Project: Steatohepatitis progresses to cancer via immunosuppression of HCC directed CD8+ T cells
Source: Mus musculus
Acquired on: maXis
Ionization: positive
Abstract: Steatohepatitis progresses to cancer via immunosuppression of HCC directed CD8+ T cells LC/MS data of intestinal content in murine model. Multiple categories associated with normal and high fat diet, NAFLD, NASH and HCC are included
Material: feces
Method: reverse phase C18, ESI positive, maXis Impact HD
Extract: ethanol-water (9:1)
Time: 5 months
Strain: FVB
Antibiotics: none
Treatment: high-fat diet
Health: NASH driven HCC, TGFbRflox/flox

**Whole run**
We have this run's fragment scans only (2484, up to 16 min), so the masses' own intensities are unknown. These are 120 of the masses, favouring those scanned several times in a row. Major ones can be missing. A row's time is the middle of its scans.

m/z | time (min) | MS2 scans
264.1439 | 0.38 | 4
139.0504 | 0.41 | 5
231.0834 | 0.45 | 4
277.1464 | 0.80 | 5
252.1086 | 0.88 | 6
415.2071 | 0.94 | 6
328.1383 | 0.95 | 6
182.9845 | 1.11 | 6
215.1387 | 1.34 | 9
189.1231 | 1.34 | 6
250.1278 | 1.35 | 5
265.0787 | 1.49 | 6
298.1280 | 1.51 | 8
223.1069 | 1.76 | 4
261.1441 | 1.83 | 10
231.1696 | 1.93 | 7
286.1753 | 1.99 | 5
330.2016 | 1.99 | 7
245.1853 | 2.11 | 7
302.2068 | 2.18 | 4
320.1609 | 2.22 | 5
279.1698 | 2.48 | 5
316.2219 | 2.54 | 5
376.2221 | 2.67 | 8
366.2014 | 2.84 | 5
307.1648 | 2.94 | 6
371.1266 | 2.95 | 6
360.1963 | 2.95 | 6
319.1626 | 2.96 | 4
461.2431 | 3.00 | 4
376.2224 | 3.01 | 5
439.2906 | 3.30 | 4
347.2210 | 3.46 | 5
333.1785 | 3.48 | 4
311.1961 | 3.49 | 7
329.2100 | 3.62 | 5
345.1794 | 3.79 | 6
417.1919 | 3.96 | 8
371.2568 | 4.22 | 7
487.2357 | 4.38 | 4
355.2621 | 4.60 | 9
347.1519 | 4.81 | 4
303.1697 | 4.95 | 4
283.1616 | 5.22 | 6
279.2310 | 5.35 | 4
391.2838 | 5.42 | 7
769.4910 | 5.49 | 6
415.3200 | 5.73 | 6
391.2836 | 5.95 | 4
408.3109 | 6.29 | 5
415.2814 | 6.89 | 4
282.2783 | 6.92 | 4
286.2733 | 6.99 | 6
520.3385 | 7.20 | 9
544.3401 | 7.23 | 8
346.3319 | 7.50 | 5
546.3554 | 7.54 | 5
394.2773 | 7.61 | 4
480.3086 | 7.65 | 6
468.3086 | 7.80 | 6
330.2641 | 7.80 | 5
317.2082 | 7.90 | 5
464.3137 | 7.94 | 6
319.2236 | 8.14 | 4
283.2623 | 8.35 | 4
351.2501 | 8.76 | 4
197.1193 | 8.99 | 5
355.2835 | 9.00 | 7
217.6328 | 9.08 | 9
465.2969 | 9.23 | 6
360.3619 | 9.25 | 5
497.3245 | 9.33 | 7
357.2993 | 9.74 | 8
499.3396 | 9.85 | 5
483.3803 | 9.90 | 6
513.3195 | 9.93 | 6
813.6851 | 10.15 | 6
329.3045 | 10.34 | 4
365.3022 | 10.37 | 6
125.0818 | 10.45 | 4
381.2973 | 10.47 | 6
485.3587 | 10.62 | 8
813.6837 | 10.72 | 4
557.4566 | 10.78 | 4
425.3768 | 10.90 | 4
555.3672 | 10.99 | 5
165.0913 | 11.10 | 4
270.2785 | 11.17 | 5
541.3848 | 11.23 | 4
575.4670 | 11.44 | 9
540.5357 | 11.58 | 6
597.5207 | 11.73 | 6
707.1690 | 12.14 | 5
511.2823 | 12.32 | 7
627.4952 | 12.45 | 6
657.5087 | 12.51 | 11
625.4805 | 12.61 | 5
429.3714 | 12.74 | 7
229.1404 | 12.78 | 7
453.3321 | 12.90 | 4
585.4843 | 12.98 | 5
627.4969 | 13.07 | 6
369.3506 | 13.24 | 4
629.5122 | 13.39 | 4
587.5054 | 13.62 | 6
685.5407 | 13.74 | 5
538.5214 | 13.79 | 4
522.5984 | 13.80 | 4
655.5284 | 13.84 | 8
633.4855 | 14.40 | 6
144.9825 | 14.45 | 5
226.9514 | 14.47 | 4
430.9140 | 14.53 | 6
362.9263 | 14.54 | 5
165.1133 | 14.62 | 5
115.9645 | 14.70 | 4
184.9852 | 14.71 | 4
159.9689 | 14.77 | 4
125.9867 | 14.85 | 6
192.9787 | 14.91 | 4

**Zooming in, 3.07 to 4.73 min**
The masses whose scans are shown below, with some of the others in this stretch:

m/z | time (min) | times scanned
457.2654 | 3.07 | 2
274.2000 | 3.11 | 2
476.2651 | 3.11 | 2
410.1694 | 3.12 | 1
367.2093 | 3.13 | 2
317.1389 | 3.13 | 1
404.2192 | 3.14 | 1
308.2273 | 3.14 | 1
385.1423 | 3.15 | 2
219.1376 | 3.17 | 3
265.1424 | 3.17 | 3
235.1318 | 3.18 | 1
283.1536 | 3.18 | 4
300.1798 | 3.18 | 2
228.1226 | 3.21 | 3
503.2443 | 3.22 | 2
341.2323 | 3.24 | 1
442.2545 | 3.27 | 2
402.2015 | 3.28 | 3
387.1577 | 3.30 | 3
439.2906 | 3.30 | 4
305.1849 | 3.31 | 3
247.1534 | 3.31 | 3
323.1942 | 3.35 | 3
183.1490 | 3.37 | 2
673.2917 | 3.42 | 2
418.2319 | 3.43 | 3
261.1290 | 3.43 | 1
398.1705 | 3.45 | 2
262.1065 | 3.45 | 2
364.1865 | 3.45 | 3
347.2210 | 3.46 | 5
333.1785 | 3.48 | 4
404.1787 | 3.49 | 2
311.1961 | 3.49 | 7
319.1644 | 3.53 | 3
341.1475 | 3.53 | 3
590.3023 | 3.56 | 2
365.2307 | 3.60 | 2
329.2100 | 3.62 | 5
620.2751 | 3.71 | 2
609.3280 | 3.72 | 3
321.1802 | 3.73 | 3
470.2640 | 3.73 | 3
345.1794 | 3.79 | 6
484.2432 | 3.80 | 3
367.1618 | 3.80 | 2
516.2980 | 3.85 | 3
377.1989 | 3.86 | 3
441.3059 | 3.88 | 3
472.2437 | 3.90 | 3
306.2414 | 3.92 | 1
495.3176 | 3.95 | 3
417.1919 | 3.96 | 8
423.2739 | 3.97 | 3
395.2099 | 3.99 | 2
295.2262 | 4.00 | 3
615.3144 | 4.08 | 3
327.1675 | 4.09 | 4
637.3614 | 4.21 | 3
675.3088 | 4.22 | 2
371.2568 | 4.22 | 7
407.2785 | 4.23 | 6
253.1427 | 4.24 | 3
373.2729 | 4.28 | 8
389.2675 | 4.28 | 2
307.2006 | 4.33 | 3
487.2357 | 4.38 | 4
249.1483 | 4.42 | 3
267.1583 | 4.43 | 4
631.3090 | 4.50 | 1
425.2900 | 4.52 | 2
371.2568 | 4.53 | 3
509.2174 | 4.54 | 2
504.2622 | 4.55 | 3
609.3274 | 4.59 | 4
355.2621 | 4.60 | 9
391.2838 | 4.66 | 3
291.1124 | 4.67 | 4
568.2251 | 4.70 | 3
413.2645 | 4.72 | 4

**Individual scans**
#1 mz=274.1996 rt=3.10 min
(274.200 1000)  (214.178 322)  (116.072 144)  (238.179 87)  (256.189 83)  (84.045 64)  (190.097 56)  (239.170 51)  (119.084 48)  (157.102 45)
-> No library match. No formula scored well. Neutral losses: H2O to 256.189, 2 H2O to 238.179. Fragments with one fitting formula: 84.045 C4H6NO+. Possible markers: 84.045 (glutamate or glutamine fragment).

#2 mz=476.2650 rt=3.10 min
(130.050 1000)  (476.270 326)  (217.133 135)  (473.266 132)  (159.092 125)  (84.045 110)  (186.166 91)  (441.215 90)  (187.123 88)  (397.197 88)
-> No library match. No formula scored well. Fragments with one fitting formula: 159.092 C10H11N2+, 130.050 C5H8NO3+, 84.045 C4H6NO+.

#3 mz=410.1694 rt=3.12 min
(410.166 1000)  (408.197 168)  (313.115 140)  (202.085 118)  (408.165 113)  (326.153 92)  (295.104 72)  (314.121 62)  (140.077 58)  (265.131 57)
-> Best ion formula, uncertain: C20H25N3NaO5+. This ion alone may not settle the call.

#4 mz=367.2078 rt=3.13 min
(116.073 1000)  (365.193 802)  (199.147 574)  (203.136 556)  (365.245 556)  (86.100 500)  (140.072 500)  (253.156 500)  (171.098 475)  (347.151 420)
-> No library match. No formula scored well.

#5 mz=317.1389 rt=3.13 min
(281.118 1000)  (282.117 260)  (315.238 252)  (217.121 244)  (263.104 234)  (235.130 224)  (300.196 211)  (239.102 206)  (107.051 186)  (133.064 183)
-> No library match. No formula scored well. Neutral losses: 2 H2O to 281.118.

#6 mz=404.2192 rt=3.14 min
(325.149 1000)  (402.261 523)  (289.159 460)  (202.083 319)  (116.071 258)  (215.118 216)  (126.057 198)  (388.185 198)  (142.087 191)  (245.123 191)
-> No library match. No formula scored well. Fragments with one fitting formula: 142.087 C7H12NO2+, 116.071 C5H10NO2+.

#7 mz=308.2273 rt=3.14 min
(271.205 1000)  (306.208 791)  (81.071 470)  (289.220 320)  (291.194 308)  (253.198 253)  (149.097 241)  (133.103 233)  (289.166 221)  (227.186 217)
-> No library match. No formula scored well.

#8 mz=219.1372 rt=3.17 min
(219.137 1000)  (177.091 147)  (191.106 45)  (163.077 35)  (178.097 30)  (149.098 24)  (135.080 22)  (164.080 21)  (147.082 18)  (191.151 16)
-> Ion C14H19O2+, likely [M+H]+ of C14H18O2; structure open. Confidence 0.70.
Peaks:
- 135.080 = C9H11O+ (C5H8O lost)
- 177.091 = C11H13O2+ (C3H6 lost)
- 191.106 = C12H15O2+ (C2H4 lost)
- 219.137 = C14H19O2+ (precursor)

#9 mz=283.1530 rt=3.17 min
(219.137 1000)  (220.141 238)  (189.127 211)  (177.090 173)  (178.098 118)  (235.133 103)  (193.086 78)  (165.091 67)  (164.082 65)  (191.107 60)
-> Ion formula C15H23O5+; adduct and structure open. Confidence 1.00.
Peaks:
- 165.091 = C10H13O2+
- 177.090 = C11H13O2+
- 178.098 = C11H14O2+•
- 189.127 = C13H17O+ (C2H6O4 lost)
- 191.107 = C12H15O2+ (C3H8O3 lost)
- 193.086 = C11H13O3+ (C4H10O2 lost)
- 219.137 = C14H19O2+ (CH2O2 + H2O lost)
- 235.133 = C14H19O3+ (CH4O2 lost)

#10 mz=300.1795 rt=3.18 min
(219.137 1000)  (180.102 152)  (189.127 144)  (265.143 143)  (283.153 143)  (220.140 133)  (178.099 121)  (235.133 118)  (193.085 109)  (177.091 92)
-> Ion C15H26NO5+, likely [M+NH4]+ of C15H22O5; structure open. Confidence 0.97.
Peaks:
- 178.099 = C11H14O2+•
- 180.102 = C10H14NO2+
- 189.127 = C13H17O+
- 219.137 = C14H19O2+
- 235.133 = C14H19O3+
- 265.143 = C15H21O4+ (H2O + NH3 lost)
- 283.153 = C15H23O5+ (NH3 lost)

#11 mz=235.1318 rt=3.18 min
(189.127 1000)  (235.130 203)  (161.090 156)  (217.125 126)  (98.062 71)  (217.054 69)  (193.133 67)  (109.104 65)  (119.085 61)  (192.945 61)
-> Ion formula C14H19O3+; adduct and structure open. Confidence 0.93.
Peaks:
- 119.085 = C9H11+
- 189.127 = C13H17O+ (CH2O2 lost)

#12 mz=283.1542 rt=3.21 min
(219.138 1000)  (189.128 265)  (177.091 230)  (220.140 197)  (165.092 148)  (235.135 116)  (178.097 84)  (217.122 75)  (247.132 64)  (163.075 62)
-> Comes out with scan 10, and the two masses fit one molecule, C15H22O5, as [M+NH4]+ there and [M+H]+ here. That would make the ion C15H23O5+.
Peaks:
- 163.075 = C10H11O2+
- 165.092 = C10H13O2+
- 177.091 = C11H13O2+
- 189.128 = C13H17O+ (C2H6O4 lost)
- 217.122 = C14H17O2+
- 219.138 = C14H19O2+ (CH2O2 + H2O lost)
- 247.132 = C15H19O3+ (2 H2O lost)

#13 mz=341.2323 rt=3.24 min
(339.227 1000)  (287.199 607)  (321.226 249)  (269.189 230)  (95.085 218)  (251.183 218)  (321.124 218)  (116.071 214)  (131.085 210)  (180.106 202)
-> Best ion formula, uncertain: C19H33O5+. This scan alone may not settle the call. Much of the strong signal is not assigned to this ion.

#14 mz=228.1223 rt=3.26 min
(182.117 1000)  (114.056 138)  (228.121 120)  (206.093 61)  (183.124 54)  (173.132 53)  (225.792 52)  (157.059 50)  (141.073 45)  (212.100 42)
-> Ion formula C11H18NO4+; adduct and structure open. Confidence 0.98. Likely class: Carboxylic acids and derivatives.
Peaks:
- 182.117 = C10H16NO2+ (CH2O2 lost)
- 228.121 = C11H18NO4+ (precursor)

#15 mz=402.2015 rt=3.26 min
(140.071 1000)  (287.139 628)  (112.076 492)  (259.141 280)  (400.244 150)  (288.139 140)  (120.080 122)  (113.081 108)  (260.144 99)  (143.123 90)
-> Ion C21H28N3O5+, likely [M+H]+ of C21H27N3O5; structure open. Confidence 0.91. Likely class: Polypeptides.
Candidates for C21H27N3O5 [M+H]+, with the chance of each:
- CC(=O)N1CCCC1C(=O)NC(Cc1ccccc1)C(=O)N1CCCC1C(=O)O (in silico) 0.23
- other 0.77
Peaks:
- 112.076 = C6H10NO+
- 140.071 = C7H10NO2+
- 287.139 = C16H19N2O3+

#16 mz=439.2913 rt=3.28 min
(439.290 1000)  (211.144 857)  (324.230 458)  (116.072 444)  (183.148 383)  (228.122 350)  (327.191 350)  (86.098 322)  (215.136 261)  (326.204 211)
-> Ion C22H39N4O5+, likely [M+H]+ of C22H38N4O5; structure open. Confidence 0.97. Likely class: Polypeptides.
Candidates for C22H38N4O5 [M+H]+, with the chance of each:
- CCC(C)C(N)C(=O)N1CCCC1C(=O)NC(CC(C)C)C(=O)N1CCCC1C(=O)O (in silico) 0.05
- CC(C)CC(N)C(=O)N1CCCC1C(=O)NC(CC(C)C)C(=O)N1CCCC1C(=O)O (in silico) 0.04
- CCC(C)C(NC(=O)C1CCCN1C(=O)C(N)CC(C)C)C(=O)N1CCCC1C(=O)O (in silico) 0.03
- other 0.88
Peaks:
- 183.148 = C10H19N2O+
- 211.144 = C11H19N2O2+
- 228.122 = C11H18NO4+
- 327.191 = C16H27N2O5+
- 439.290 = C22H39N4O5+ (precursor)

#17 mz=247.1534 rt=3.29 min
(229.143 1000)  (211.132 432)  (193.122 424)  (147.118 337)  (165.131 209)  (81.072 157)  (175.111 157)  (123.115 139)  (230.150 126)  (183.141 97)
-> Ion C12H23O5+, likely [M+H]+ of C12H22O5; structure open. Confidence 0.94.
Peaks:
- 147.118 = C11H15+
- 175.111 = C12H15O+
- 193.122 = C12H17O2+ (3 H2O lost)
- 211.132 = C12H19O3+ (2 H2O lost)
- 229.143 = C12H21O4+ (H2O lost)

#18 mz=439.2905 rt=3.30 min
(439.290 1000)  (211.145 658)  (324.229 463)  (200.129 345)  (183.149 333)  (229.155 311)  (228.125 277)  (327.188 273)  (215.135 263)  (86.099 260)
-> Ion C22H39N4O5+, likely [M+H]+ of C22H38N4O5; structure open. Confidence 0.96. Likely class: Polypeptides.
Candidates for C22H38N4O5 [M+H]+, with the chance of each:
- CCC(C)C(N)C(=O)N1CCCC1C(=O)NC(CC(C)C)C(=O)N1CCCC1C(=O)O (in silico) 0.05
- CC(C)CC(N)C(=O)N1CCCC1C(=O)NC(CC(C)C)C(=O)N1CCCC1C(=O)O (in silico) 0.04
- CCC(C)C(NC(=O)C1CCCN1C(=O)C(N)CC(C)C)C(=O)N1CCCC1C(=O)O (in silico) 0.03
- other 0.88
Peaks:
- 183.149 = C10H19N2O+
- 200.129 = C10H18NO3+
- 211.145 = C11H19N2O2+
- 228.125 = C14H16N2O+•
- 229.155 = C11H21N2O3+
- 324.229 = C17H30N3O3+
- 439.290 = C22H39N4O5+ (precursor)

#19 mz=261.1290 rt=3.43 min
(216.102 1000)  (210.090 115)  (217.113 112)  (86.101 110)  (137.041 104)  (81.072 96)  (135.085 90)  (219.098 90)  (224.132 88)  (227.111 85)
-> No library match. No formula scored well.

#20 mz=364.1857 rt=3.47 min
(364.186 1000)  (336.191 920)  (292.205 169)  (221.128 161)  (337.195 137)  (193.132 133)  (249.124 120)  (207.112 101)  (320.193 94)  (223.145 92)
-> Ion formula C18H26N3O5+; adduct and structure open. Confidence 0.92.
Peaks:
- 207.112 = C11H15N2O2+
- 221.128 = C12H17N2O2+
- 223.145 = C12H19N2O2+
- 249.124 = C13H17N2O3+
- 336.191 = C17H26N3O4+ (CO lost)
- 364.186 = C18H26N3O5+ (precursor)

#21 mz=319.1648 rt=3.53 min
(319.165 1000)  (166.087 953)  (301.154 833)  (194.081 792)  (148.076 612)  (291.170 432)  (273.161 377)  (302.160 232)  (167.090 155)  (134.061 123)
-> Ion C17H23N2O4+, likely [M+H]+ of C17H22N2O4; structure open. Confidence 0.94.
Peaks:
- 134.061 = C8H8NO+
- 148.076 = C9H10NO+
- 166.087 = C9H12NO2+
- 194.081 = C10H12NO3+
- 273.161 = C16H21N2O2+ (CH2O2 lost)
- 291.170 = C16H23N2O3+ (CO lost)
- 301.154 = C17H21N2O3+ (H2O lost)
- 319.165 = C17H23N2O4+ (precursor)

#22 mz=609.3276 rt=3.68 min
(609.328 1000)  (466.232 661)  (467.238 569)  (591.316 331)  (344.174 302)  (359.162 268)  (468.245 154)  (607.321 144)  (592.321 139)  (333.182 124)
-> Ion C33H45N4O7+, likely [M+H]+ of C33H44N4O7; structure open. Confidence 0.94. Likely class: Tetrapyrroles and derivatives.
Peaks:
- 333.182 = C18H25N2O4+
- 344.174 = C19H24N2O4+•
- 359.162 = C19H23N2O5+
- 466.232 = C26H32N3O5+
- 591.316 = C33H43N4O6+ (H2O lost)
- 609.328 = C33H45N4O7+ (precursor)

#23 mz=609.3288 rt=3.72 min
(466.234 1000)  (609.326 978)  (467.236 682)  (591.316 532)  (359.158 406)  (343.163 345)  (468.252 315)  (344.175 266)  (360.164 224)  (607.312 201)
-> Ion C33H45N4O7+, likely [M+H]+ of C33H44N4O7; structure open. Confidence 0.95. Likely class: Tetrapyrroles and derivatives.
Peaks:
- 343.163 = C16H25NO7+•
- 344.175 = C22H22N3O+
- 360.164 = C14H24N4O7+•
- 466.234 = C26H32N3O5+
- 591.316 = C33H43N4O6+ (H2O lost)
- 609.326 = C33H45N4O7+ (precursor)

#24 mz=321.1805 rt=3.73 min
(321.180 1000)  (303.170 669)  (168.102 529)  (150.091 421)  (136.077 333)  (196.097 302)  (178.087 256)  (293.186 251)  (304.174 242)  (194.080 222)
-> Ion C17H25N2O4+, likely [M+H]+ of C17H24N2O4; structure open. Confidence 0.95.
Peaks:
- 136.077 = C8H10NO+
- 150.091 = C9H12NO+
- 168.102 = C9H14NO2+
- 178.087 = C10H12NO2+
- 196.097 = C10H14NO3+
- 293.186 = C16H25N2O3+ (CO lost)
- 303.170 = C17H23N2O3+ (H2O lost)
- 321.180 = C17H25N2O4+ (precursor)

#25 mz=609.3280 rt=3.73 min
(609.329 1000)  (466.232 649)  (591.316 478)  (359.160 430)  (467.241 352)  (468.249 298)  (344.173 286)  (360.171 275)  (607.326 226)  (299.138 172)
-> Ion C33H45N4O7+, likely [M+H]+ of C33H44N4O7; structure open. Confidence 0.90. Likely class: Tetrapyrroles and derivatives.
Peaks:
- 299.138 = C17H19N2O3+
- 344.173 = C19H24N2O4+•
- 359.160 = C19H23N2O5+
- 360.171 = C22H22N3O2+
- 466.232 = C26H32N3O5+
- 468.249 = C26H34N3O5+
- 591.316 = C33H43N4O6+ (H2O lost)

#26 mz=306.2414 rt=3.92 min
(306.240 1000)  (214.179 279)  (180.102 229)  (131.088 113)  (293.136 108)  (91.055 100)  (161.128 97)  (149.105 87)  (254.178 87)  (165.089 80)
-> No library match. No formula scored well. Fragments with one fitting formula: 91.055 C7H7+. Possible markers: 91.055 (benzyl or tropylium).

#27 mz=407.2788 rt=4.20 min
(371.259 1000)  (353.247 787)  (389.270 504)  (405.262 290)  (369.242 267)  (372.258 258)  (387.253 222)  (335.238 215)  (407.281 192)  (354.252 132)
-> Ion formula C24H39O5+; adduct and structure open. Confidence 1.00. Likely class: Steroids and steroid derivatives.
Peaks:
- 335.238 = C24H31O+
- 353.247 = C24H33O2+ (3 H2O lost)
- 371.259 = C24H35O3+ (2 H2O lost)
- 389.270 = C24H37O4+ (H2O lost)
- 407.281 = C24H39O5+ (precursor)

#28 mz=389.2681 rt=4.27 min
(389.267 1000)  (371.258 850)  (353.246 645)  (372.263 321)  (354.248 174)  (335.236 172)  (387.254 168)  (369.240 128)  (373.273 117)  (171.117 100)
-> Ion formula C24H37O4+; adduct and structure open. Confidence 1.00. Likely class: Steroids and steroid derivatives.
Candidates, with the chance of each:
- 3beta-Hydroxy-11-oxo-5beta-chol-8-en-24-oic Acid, CC(CCC(=O)O)C1CCC2C3=C(C(=O)CC21C)C1(C)CCC(O)CC1CC3 as [M+H]+ 0.04
- 3,12-Diketocholanic acid, CC(CCC(=O)O)C1CCC2C3CCC4CC(=O)CCC4(C)C3CC(=O)C12C as [M+H]+ 0.04
- 3beta,7alpha,12alpha-Trihydroxychol-5-en-24-oic Acid, CC(CCC(=O)O)C1CCC2C3C(O)C=C4CC(O)CCC4(C)C3CC(O)C12C as [M+H-H2O]+ 0.03
- other 0.89
Peaks:
- 171.117 = C13H15+
- 335.236 = C24H31O+ (3 H2O lost)
- 353.246 = C24H33O2+ (2 H2O lost)
- 371.258 = C24H35O3+ (H2O lost)
- 389.267 = C24H37O4+ (precursor)

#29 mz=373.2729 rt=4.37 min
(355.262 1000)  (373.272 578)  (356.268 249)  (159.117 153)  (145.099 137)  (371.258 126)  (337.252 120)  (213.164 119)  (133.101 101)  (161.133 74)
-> Ion formula C24H37O3+; adduct and structure open. Confidence 1.00. Likely class: Steroids and steroid derivatives.
Peaks:
- 133.101 = C10H13+
- 159.117 = C12H15+
- 161.133 = C12H17+
- 213.164 = C16H21+
- 337.252 = C24H33O+ (2 H2O lost)
- 355.262 = C24H35O2+ (H2O lost)
- 373.272 = C24H37O3+ (precursor)

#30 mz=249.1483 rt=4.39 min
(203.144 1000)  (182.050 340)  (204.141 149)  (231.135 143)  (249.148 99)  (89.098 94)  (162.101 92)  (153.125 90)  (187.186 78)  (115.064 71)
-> Ion formula C15H21O3+; adduct and structure open. Confidence 0.99.
Peaks:
- 203.144 = C14H19O+ (CH2O2 lost)
- 249.148 = C15H21O3+ (precursor)

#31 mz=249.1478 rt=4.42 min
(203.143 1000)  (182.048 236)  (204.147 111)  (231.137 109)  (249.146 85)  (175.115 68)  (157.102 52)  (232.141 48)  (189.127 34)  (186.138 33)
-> Ion formula C15H21O3+; adduct and structure open. Confidence 1.00.
Peaks:
- 157.102 = C12H13+ (C3H8O3 lost)
- 203.143 = C14H19O+ (CH2O2 lost)
- 231.137 = C15H19O2+ (H2O lost)
- 249.146 = C15H21O3+ (precursor)

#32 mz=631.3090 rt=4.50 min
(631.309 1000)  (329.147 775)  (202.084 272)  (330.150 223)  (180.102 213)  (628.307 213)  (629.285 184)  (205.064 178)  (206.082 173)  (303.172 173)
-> Ion C33H44N4NaO7+, likely [M+Na]+ of C33H44N4O7; structure open. Confidence 0.81. Likely class: Tetrapyrroles and derivatives. This ion alone may not settle the call.
Peaks:
- 180.102 = C10H14NO2+
- 202.084 = C10H13NNaO2+
- 205.064 = C15H9O+
- 206.082 = C11H12NO3+
- 329.147 = C16H22N2NaO4+
- 631.309 = C33H44N4NaO7+ (precursor)

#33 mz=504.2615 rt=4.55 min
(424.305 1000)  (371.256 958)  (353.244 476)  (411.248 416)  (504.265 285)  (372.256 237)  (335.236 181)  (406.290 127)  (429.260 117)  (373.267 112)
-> Best ion formula, uncertain: C24H42NO8S+. This scan alone may not settle the call.

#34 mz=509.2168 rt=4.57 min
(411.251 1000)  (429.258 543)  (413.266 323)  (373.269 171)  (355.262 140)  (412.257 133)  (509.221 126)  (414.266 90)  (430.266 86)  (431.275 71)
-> Ion C24H38NaO8S+, likely [M+Na]+ of C24H38O8S; structure open. This scan alone may not settle the call. Confidence 0.75.
Peaks:
- 355.262 = C22H36NaO2+
- 411.251 = C24H36NaO4+ (H2O4S lost)
- 412.257 = C24H37NaO4+•
- 413.266 = C24H38NaO4+ (O4S lost)
- 509.221 = C24H38NaO8S+ (precursor)

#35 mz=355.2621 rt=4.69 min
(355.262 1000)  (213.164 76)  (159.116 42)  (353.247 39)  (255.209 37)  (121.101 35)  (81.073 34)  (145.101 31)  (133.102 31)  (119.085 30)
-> Ion formula C24H35O2+; adduct and structure open. Confidence 0.99.
Peaks:
- 119.085 = C9H11+
- 121.101 = C9H13+
- 133.102 = C10H13+
- 145.101 = C11H13+
- 159.116 = C12H15+
- 213.164 = C16H21+
- 355.262 = C24H35O2+ (precursor)

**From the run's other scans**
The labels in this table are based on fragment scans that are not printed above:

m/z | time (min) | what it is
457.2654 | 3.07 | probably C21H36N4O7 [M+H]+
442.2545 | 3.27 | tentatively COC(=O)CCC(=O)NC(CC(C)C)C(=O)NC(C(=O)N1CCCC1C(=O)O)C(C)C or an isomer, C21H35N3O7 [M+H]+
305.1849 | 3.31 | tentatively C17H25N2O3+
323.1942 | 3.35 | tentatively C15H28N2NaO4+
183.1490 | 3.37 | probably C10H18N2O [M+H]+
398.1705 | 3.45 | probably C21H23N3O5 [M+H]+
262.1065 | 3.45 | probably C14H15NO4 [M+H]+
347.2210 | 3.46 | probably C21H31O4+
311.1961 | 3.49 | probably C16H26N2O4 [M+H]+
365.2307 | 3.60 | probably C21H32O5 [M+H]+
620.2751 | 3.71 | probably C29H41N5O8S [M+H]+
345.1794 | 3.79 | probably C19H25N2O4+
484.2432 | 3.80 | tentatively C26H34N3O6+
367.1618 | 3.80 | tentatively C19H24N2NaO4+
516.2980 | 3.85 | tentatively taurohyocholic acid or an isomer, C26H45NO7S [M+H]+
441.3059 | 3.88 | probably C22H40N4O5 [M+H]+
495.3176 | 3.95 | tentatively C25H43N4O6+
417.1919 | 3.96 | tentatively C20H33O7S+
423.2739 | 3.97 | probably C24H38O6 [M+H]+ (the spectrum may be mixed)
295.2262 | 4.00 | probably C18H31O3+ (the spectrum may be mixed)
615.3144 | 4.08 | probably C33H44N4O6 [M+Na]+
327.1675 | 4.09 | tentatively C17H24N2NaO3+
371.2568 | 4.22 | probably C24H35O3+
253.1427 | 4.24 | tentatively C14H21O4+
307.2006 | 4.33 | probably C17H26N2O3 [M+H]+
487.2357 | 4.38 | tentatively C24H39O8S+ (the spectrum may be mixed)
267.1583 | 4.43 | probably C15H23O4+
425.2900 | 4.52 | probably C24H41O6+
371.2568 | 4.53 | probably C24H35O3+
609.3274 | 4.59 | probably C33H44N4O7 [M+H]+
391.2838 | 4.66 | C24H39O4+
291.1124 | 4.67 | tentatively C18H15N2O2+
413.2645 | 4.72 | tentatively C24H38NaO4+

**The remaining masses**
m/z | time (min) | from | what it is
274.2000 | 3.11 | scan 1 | no label
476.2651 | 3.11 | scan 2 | no label
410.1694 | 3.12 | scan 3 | tentatively C20H25N3NaO5+
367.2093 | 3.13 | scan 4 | no label
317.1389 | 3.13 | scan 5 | no label
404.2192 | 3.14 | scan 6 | no label
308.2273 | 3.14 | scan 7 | no label
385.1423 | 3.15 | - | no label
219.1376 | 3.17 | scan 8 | probably C14H18O2 [M+H]+
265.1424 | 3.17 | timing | probably [M+H-H2O]+ of the molecule that gives 283.1536 (C15H22O5)
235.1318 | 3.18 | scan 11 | C14H19O3+
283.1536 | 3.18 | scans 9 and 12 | probably C15H22O5 [M+H]+
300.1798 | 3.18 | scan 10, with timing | probably [M+NH4]+ of the molecule that gives 283.1536 (C15H22O5)
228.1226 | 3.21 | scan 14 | C11H18NO4+
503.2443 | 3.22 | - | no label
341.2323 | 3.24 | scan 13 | tentatively C19H33O5+ (the spectrum may be mixed)
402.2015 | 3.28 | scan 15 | probably C21H27N3O5 [M+H]+
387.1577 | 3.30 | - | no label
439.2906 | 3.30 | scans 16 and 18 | probably C22H38N4O5 [M+H]+
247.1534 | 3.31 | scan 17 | probably C12H22O5 [M+H]+
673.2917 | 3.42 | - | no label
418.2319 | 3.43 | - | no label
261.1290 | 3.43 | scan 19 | no label
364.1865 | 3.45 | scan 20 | C18H26N3O5+
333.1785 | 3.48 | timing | probably [M+Na]+ of the molecule that gives 311.1961 (C16H26N2O4)
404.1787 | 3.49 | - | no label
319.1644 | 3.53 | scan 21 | probably C17H22N2O4 [M+H]+
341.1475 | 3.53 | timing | probably [M+Na]+ of the molecule that gives 319.1644 (C17H22N2O4)
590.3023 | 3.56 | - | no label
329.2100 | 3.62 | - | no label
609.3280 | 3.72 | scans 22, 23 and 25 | probably C33H44N4O7 [M+H]+
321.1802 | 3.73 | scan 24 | probably C17H24N2O4 [M+H]+
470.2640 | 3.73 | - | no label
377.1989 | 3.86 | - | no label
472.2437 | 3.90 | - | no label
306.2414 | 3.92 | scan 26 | no label
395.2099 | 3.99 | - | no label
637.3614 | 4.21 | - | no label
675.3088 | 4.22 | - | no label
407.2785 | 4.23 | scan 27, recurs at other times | C24H39O5+ (perhaps background, or a peak's tail)
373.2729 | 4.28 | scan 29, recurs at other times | C24H37O3+ (perhaps background, or a peak's tail)
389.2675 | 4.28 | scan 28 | C24H37O4+
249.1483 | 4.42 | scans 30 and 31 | C15H21O3+
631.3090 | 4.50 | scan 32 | probably C33H44N4O7 [M+Na]+
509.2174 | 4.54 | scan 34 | probably C24H38O8S [M+Na]+
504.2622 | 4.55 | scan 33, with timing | probably [M+NH4]+ of the molecule that gives 509.2174 (C24H38O8S)
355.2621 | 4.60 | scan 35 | C24H35O2+
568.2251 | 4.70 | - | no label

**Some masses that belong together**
- At 3.18 min, 3 masses probably come from one molecule, C15H22O5: 283.1536 [M+H]+, 300.1798 [M+NH4]+ and 265.1424 [M+H-H2O]+.
- At 3.49 min, 2 masses probably come from one molecule, C16H26N2O4: 311.1961 [M+H]+ and 333.1785 [M+Na]+.
- At 3.53 min, 2 masses probably come from one molecule, C17H22N2O4: 319.1644 [M+H]+ and 341.1475 [M+Na]+.
- At 4.54 min, 2 masses probably come from one molecule, C24H38O8S: 509.2174 [M+Na]+ and 504.2622 [M+NH4]+.